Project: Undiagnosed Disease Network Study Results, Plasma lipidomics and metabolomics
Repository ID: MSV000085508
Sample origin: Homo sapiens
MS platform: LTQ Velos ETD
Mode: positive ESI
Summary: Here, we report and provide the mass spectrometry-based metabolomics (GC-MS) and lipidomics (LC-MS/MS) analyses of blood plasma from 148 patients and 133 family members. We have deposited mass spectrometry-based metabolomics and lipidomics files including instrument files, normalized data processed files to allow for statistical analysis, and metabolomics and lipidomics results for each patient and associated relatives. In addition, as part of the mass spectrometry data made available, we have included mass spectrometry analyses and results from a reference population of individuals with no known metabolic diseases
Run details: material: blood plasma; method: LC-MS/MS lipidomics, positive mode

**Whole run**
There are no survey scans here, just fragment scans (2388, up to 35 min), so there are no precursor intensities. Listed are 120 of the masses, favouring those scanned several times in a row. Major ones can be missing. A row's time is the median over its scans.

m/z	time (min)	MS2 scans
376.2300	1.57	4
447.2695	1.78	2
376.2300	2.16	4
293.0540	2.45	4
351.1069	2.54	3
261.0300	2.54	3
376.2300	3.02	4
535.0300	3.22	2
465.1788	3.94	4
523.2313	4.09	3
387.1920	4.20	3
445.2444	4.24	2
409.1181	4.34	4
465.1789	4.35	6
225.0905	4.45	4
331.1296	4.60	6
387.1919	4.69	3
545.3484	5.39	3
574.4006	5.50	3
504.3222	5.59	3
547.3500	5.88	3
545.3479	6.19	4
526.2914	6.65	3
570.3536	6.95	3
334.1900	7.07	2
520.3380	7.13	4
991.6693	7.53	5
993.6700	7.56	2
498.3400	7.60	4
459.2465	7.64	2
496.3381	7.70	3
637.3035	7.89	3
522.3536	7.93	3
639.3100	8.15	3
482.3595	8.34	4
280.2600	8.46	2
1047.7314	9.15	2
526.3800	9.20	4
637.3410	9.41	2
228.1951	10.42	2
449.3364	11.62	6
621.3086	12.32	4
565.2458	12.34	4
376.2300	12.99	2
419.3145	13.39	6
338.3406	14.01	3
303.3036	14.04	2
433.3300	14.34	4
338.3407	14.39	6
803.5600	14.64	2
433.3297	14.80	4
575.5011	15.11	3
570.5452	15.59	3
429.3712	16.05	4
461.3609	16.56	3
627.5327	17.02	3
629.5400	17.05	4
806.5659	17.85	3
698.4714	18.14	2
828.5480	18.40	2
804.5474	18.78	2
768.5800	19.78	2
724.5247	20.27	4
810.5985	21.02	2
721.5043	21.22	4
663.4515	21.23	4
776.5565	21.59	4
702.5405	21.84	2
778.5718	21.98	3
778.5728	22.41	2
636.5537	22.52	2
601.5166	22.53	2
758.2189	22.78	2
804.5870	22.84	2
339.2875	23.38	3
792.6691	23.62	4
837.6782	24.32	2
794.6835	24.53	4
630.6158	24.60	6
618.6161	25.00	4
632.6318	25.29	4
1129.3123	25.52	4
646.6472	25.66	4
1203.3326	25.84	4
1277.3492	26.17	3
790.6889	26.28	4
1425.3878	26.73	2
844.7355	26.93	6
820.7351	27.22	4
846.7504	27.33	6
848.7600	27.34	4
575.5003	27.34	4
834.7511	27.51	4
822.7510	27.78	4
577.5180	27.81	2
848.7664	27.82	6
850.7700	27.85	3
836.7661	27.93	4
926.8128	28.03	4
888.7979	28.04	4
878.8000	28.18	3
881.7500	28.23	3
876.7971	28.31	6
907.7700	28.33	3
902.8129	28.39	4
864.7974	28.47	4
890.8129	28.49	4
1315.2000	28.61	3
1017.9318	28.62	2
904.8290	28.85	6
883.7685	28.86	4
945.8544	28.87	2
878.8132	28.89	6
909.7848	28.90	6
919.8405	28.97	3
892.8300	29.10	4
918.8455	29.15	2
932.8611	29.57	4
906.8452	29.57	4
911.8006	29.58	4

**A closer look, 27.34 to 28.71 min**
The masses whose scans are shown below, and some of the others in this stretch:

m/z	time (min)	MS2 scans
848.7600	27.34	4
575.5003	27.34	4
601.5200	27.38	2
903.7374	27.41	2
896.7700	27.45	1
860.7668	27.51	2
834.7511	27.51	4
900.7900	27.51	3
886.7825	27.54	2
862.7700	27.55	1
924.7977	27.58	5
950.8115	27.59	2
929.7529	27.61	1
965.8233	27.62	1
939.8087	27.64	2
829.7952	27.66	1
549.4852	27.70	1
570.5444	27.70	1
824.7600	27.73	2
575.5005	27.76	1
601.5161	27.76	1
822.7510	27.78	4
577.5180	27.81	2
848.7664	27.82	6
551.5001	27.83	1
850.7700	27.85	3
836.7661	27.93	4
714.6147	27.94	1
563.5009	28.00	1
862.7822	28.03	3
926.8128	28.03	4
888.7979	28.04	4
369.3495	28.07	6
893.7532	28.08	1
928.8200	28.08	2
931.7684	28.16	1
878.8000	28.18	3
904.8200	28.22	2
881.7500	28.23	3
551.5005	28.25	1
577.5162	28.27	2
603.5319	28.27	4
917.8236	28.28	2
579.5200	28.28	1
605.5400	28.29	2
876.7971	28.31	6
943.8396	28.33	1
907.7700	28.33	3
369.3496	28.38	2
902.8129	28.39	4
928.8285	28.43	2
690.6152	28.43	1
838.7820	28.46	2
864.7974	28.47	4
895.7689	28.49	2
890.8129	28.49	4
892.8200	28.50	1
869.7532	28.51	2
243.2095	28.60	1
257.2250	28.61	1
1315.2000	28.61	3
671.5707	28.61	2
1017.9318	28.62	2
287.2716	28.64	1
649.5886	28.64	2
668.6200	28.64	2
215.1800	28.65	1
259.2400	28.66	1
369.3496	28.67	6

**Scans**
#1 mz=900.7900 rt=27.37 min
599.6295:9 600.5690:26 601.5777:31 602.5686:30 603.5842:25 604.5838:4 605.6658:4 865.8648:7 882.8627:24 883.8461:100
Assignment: Best ion formula, uncertain: C57H104NO6+. The selected precursor is its M+2 isotope peak.

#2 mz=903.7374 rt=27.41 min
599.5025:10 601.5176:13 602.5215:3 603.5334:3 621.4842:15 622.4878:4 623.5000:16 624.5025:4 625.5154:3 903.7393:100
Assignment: C57H100NaO6+; most likely C57H100O6 as [M+Na]+. No structure assigned. Class: Glycerolipids.

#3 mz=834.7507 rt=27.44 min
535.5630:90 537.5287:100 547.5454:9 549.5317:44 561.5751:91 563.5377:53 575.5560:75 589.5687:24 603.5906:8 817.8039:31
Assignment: The ion is C52H100NO6+. A better scan would help confirm this.

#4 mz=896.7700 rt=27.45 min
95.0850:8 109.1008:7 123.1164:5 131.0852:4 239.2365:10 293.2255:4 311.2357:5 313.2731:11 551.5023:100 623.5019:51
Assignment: Level 3: TG 54:6 | C57H98O6 | [M+NH4]+.

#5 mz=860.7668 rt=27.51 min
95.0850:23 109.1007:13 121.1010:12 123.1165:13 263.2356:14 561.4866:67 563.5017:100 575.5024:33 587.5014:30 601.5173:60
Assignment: Level 3: TG 51:3 | C54H98O6 | [M+NH4]+.

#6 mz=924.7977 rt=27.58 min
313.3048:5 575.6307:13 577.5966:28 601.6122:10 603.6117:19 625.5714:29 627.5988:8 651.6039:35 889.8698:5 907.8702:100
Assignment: The ion is C59H106NO6+. A better scan would help confirm this.

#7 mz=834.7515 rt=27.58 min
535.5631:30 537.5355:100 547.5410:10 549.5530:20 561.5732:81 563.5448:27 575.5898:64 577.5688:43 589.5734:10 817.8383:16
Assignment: Best ion formula, uncertain: C52H100NO6+. A better scan would help confirm this.

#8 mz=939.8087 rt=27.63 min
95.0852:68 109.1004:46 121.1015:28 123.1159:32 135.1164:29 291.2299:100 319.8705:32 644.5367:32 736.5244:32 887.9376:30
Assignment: Best ion formula, uncertain: C59H107N2O6+. Another ion of the same compound would help confirm this.

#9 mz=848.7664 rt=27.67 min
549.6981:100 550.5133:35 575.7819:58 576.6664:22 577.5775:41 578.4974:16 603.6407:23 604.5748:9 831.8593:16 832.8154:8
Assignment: The ion is C53H102NO6+. A better scan would help confirm this.

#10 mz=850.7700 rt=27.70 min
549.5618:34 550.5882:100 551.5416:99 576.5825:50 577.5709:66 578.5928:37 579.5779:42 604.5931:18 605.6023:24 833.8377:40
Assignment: Best ion formula, uncertain: C53H102NO6+. The selected precursor is its M+2 isotope peak.

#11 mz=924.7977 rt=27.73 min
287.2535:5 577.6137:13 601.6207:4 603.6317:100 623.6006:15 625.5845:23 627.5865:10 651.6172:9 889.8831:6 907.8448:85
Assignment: Best ion formula, uncertain: C59H106NO6+. Class: Glycerolipids.

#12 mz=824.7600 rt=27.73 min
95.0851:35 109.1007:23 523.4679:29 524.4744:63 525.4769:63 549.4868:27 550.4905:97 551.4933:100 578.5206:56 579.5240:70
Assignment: Best ion formula, uncertain: C51H100NO6+. The selected precursor is its M+2 isotope peak.

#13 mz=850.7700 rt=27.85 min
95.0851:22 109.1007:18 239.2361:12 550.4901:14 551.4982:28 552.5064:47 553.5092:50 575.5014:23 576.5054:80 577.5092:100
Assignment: Best ion formula, uncertain: C53H102NO6+. The selected precursor is its M+2 isotope peak.

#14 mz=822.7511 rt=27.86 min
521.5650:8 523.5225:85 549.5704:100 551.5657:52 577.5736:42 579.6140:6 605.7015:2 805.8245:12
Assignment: The ion is C51H100NO6+. A better scan would help confirm this.

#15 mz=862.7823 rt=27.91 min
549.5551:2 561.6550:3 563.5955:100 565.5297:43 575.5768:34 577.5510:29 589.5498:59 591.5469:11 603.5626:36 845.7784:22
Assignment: Best ion formula, uncertain: C54H104NO6+. A better scan would help confirm this.

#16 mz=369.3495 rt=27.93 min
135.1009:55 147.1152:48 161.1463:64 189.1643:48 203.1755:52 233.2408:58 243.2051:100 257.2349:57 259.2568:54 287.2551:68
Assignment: Best ion formula, uncertain: C27H45+. A better scan would help confirm this. Much of the strong signal is not assigned to this ion.

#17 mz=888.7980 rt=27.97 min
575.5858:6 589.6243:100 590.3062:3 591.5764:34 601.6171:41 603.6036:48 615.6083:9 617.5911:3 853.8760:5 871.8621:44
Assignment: Best ion formula, uncertain: C56H106NO6+.

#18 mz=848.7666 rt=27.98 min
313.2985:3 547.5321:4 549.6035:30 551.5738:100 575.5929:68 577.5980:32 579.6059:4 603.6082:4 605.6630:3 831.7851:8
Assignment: The ion is C53H102NO6+. A better scan would help confirm this.

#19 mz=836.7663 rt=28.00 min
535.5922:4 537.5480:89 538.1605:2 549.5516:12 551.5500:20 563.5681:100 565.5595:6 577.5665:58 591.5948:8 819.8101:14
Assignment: Best ion formula, uncertain: C52H102NO6+. A better scan would help confirm this.

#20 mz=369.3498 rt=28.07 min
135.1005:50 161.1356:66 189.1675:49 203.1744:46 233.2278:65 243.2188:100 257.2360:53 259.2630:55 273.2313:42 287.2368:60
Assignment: Best ion formula, uncertain: C27H45+. A better scan would help confirm this. Much of the strong signal is not assigned to this ion.

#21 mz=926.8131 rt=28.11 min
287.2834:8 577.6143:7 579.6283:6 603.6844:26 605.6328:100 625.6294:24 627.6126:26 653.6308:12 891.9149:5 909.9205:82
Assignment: Best ion formula, uncertain: C59H108NO6+.

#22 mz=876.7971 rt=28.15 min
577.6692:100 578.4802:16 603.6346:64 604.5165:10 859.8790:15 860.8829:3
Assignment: The ion is C55H106NO6+. A better scan would help confirm this.

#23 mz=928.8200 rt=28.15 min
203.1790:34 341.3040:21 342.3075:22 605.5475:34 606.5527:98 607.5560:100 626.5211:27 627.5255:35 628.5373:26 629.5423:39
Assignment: The ion is C59H108NO6+. The selected precursor is its M+2 isotope peak.

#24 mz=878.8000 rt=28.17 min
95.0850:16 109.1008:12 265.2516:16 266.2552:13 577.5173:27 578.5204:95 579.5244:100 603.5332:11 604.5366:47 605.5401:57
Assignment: Fragments with one fitting formula: 109.1008 C8H13+, 95.0850 C7H11+.

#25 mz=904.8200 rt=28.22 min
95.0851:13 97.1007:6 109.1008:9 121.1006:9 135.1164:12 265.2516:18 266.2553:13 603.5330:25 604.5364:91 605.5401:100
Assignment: Best ion formula, uncertain: C57H108NO6+. The selected precursor is its M+2 isotope peak.

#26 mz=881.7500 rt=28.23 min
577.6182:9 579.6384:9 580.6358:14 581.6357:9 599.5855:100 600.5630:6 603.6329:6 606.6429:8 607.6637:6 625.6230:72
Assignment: The ion is C55H102NaO6+. A better scan would help confirm this.

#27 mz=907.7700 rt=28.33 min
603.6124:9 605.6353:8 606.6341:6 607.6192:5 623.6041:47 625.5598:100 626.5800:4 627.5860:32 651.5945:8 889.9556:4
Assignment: The ion is C57H104NaO6+. A better scan would help confirm this.

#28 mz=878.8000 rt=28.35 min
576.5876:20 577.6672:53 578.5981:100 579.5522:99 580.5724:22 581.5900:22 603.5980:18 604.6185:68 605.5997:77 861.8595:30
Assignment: Best ion formula, uncertain: C55H106NO6+. The selected precursor is its M+2 isotope peak.

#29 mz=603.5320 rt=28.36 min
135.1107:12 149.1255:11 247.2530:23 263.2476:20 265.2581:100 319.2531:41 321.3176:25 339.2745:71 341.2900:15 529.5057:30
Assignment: Best ion formula, uncertain: C39H71O4+. A better scan would help confirm this.

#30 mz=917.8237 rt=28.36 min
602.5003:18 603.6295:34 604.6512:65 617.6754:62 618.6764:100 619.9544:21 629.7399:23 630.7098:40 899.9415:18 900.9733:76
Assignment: Best ion formula, uncertain: C57H109N2O6+. Another ion of the same compound would help confirm this.

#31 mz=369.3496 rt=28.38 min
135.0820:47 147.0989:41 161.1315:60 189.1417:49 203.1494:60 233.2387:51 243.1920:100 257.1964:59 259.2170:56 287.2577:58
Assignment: The ion is C27H45+. A better scan would help confirm this. Much of the strong signal is not assigned to this ion.

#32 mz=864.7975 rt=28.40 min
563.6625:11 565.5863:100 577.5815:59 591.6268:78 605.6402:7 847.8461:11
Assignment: The ion is C54H106NO6+. A better scan would help confirm this.

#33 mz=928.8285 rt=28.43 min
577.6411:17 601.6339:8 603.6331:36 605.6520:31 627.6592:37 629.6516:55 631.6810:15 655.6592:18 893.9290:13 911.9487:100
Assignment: Best ion formula, uncertain: C59H110NO6+. A better scan would help confirm this.

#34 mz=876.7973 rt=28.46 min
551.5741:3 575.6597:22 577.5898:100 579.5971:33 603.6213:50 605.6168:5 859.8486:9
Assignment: Best ion formula, uncertain: C55H106NO6+.

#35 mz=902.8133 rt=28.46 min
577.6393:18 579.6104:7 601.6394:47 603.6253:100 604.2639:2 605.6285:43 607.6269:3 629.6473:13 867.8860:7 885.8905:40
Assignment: Best ion formula, uncertain: C57H108NO6+.

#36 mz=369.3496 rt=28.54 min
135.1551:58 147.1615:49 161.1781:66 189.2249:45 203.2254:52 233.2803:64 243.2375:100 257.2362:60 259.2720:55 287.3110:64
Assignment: The ion is C27H45+. A better scan would help confirm this. Much of the strong signal is not assigned to this ion.

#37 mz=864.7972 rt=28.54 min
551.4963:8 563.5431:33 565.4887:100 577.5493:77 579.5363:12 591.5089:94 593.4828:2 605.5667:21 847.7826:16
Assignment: Best ion formula, uncertain: C54H106NO6+. Much of the strong signal is not assigned to this ion.

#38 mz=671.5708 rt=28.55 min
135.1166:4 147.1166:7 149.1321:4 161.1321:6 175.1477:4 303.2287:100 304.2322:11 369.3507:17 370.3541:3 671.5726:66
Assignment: Tentatively the lipid CE 18:2 (C45H76O2, [M+Na]+).

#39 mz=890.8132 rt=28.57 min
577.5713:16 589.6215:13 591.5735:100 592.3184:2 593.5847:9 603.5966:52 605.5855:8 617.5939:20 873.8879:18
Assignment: The ion is C56H108NO6+. A better scan would help confirm this.

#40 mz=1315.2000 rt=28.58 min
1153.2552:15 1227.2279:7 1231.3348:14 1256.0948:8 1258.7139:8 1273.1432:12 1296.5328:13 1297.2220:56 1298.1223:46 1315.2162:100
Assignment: The ion is C90H156NO4+. Another ion of the same compound would help confirm this. Much of the strong signal is not assigned to this ion.

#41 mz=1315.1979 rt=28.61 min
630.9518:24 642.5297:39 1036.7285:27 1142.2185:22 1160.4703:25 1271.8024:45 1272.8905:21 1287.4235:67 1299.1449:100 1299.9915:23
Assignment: Best ion formula, uncertain: C90H156NO4+. Another ion of the same compound would help confirm this. Much of the strong signal is not assigned to this ion.

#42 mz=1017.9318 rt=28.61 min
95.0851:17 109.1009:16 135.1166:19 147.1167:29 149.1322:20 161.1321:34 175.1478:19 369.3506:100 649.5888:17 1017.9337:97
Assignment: Fragments with one fitting formula: 161.1321 C12H17+, 149.1322 C11H17+, 147.1167 C11H15+, 135.1166 C10H15+, 95.0851 C7H11+.

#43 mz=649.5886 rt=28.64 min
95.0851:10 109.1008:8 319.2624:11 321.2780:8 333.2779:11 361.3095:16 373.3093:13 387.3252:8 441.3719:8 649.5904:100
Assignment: Elutes with scan 38, and the two masses fit one molecule, C45H76O2, as [M+Na]+ there and [M+H]+ here. That would make the ion C45H77O2+.

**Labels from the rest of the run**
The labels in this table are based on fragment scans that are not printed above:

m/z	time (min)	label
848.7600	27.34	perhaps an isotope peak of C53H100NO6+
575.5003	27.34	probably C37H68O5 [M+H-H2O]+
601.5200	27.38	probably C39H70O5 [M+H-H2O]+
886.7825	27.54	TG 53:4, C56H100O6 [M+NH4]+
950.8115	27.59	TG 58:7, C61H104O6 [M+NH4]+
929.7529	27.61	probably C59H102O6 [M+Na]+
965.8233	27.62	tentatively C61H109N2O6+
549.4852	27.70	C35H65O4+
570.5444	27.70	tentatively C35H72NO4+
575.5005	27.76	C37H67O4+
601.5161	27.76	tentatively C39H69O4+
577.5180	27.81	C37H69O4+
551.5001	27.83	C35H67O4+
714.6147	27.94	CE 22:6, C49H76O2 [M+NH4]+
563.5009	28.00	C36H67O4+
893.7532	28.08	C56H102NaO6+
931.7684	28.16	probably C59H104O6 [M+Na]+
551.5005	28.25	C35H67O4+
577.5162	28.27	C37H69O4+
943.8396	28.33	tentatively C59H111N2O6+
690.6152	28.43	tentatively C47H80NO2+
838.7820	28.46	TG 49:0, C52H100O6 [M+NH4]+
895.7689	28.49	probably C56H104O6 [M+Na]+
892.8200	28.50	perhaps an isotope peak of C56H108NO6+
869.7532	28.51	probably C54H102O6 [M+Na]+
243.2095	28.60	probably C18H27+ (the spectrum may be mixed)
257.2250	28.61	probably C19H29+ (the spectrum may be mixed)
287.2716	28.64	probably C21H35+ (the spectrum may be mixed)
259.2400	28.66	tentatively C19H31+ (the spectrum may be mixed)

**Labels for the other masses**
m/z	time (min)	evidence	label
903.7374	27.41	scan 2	probably C57H100O6 [M+Na]+
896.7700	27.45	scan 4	TG 54:6, C57H98O6 [M+NH4]+
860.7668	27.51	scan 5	TG 51:3, C54H98O6 [M+NH4]+
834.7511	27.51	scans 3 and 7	probably C52H100NO6+
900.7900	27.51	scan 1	perhaps an isotope peak of C57H104NO6+
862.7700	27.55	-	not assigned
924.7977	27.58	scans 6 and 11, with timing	probably [M+NH4]+ of the molecule that gives 929.7529 (C59H102O6)
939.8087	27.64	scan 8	tentatively C59H107N2O6+
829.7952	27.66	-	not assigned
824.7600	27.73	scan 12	perhaps an isotope peak of C51H100NO6+
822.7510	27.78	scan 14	probably C51H100NO6+
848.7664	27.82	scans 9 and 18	probably C53H102NO6+
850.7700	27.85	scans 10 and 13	perhaps an isotope peak of C53H102NO6+
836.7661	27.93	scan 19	tentatively C52H102NO6+
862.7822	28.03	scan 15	tentatively C54H104NO6+
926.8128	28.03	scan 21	tentatively C59H108NO6+
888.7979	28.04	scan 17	tentatively C56H106NO6+
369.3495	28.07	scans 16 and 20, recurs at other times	tentatively C27H45+ (the spectrum may be mixed) (perhaps background, or a peak's tail)
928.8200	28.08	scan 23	perhaps an isotope peak of C59H108NO6+
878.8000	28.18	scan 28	perhaps an isotope peak of C55H106NO6+
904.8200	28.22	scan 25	perhaps an isotope peak of C57H108NO6+
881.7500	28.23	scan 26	probably C55H102NaO6+
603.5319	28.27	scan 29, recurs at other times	tentatively C39H71O4+ (perhaps background, or a peak's tail)
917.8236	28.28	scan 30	tentatively C57H109N2O6+
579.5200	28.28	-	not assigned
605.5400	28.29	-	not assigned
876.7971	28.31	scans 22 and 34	probably C55H106NO6+
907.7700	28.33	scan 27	probably C57H104NaO6+
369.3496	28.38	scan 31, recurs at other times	probably C27H45+ (the spectrum may be mixed) (perhaps background, or a peak's tail)
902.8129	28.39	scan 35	tentatively C57H108NO6+
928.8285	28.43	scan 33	tentatively C59H110NO6+
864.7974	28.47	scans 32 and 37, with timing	probably [M+NH4]+ of the molecule that gives 869.7532 (C54H102O6)
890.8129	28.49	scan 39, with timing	probably [M+NH4]+ of the molecule that gives 895.7689 (C56H104O6)
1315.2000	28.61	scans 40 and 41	probably C90H156NO4+ (the spectrum may be mixed)
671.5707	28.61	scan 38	tentatively CE 18:2, C45H76O2 [M+Na]+
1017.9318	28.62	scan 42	not assigned
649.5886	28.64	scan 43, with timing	probably [M+H]+ of the molecule that gives 671.5707 (tentatively CE 18:2)
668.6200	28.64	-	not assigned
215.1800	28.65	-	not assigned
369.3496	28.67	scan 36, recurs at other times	probably C27H45+ (the spectrum may be mixed) (perhaps background, or a peak's tail)

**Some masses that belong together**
- At 27.61 min, 2 masses probably come from one molecule, C59H102O6: 929.7529 [M+Na]+ and 924.7977 [M+NH4]+.
- At 28.49 min, 2 masses probably come from one molecule, C56H104O6: 895.7689 [M+Na]+ and 890.8129 [M+NH4]+.
- At 28.51 min, 2 masses probably come from one molecule, C54H102O6: 869.7532 [M+Na]+ and 864.7974 [M+NH4]+.
- At 28.61 min, 2 masses probably come from one molecule, tentatively CE 18:2 (C45H76O2): 671.5707 [M+Na]+ and 649.5886 [M+H]+.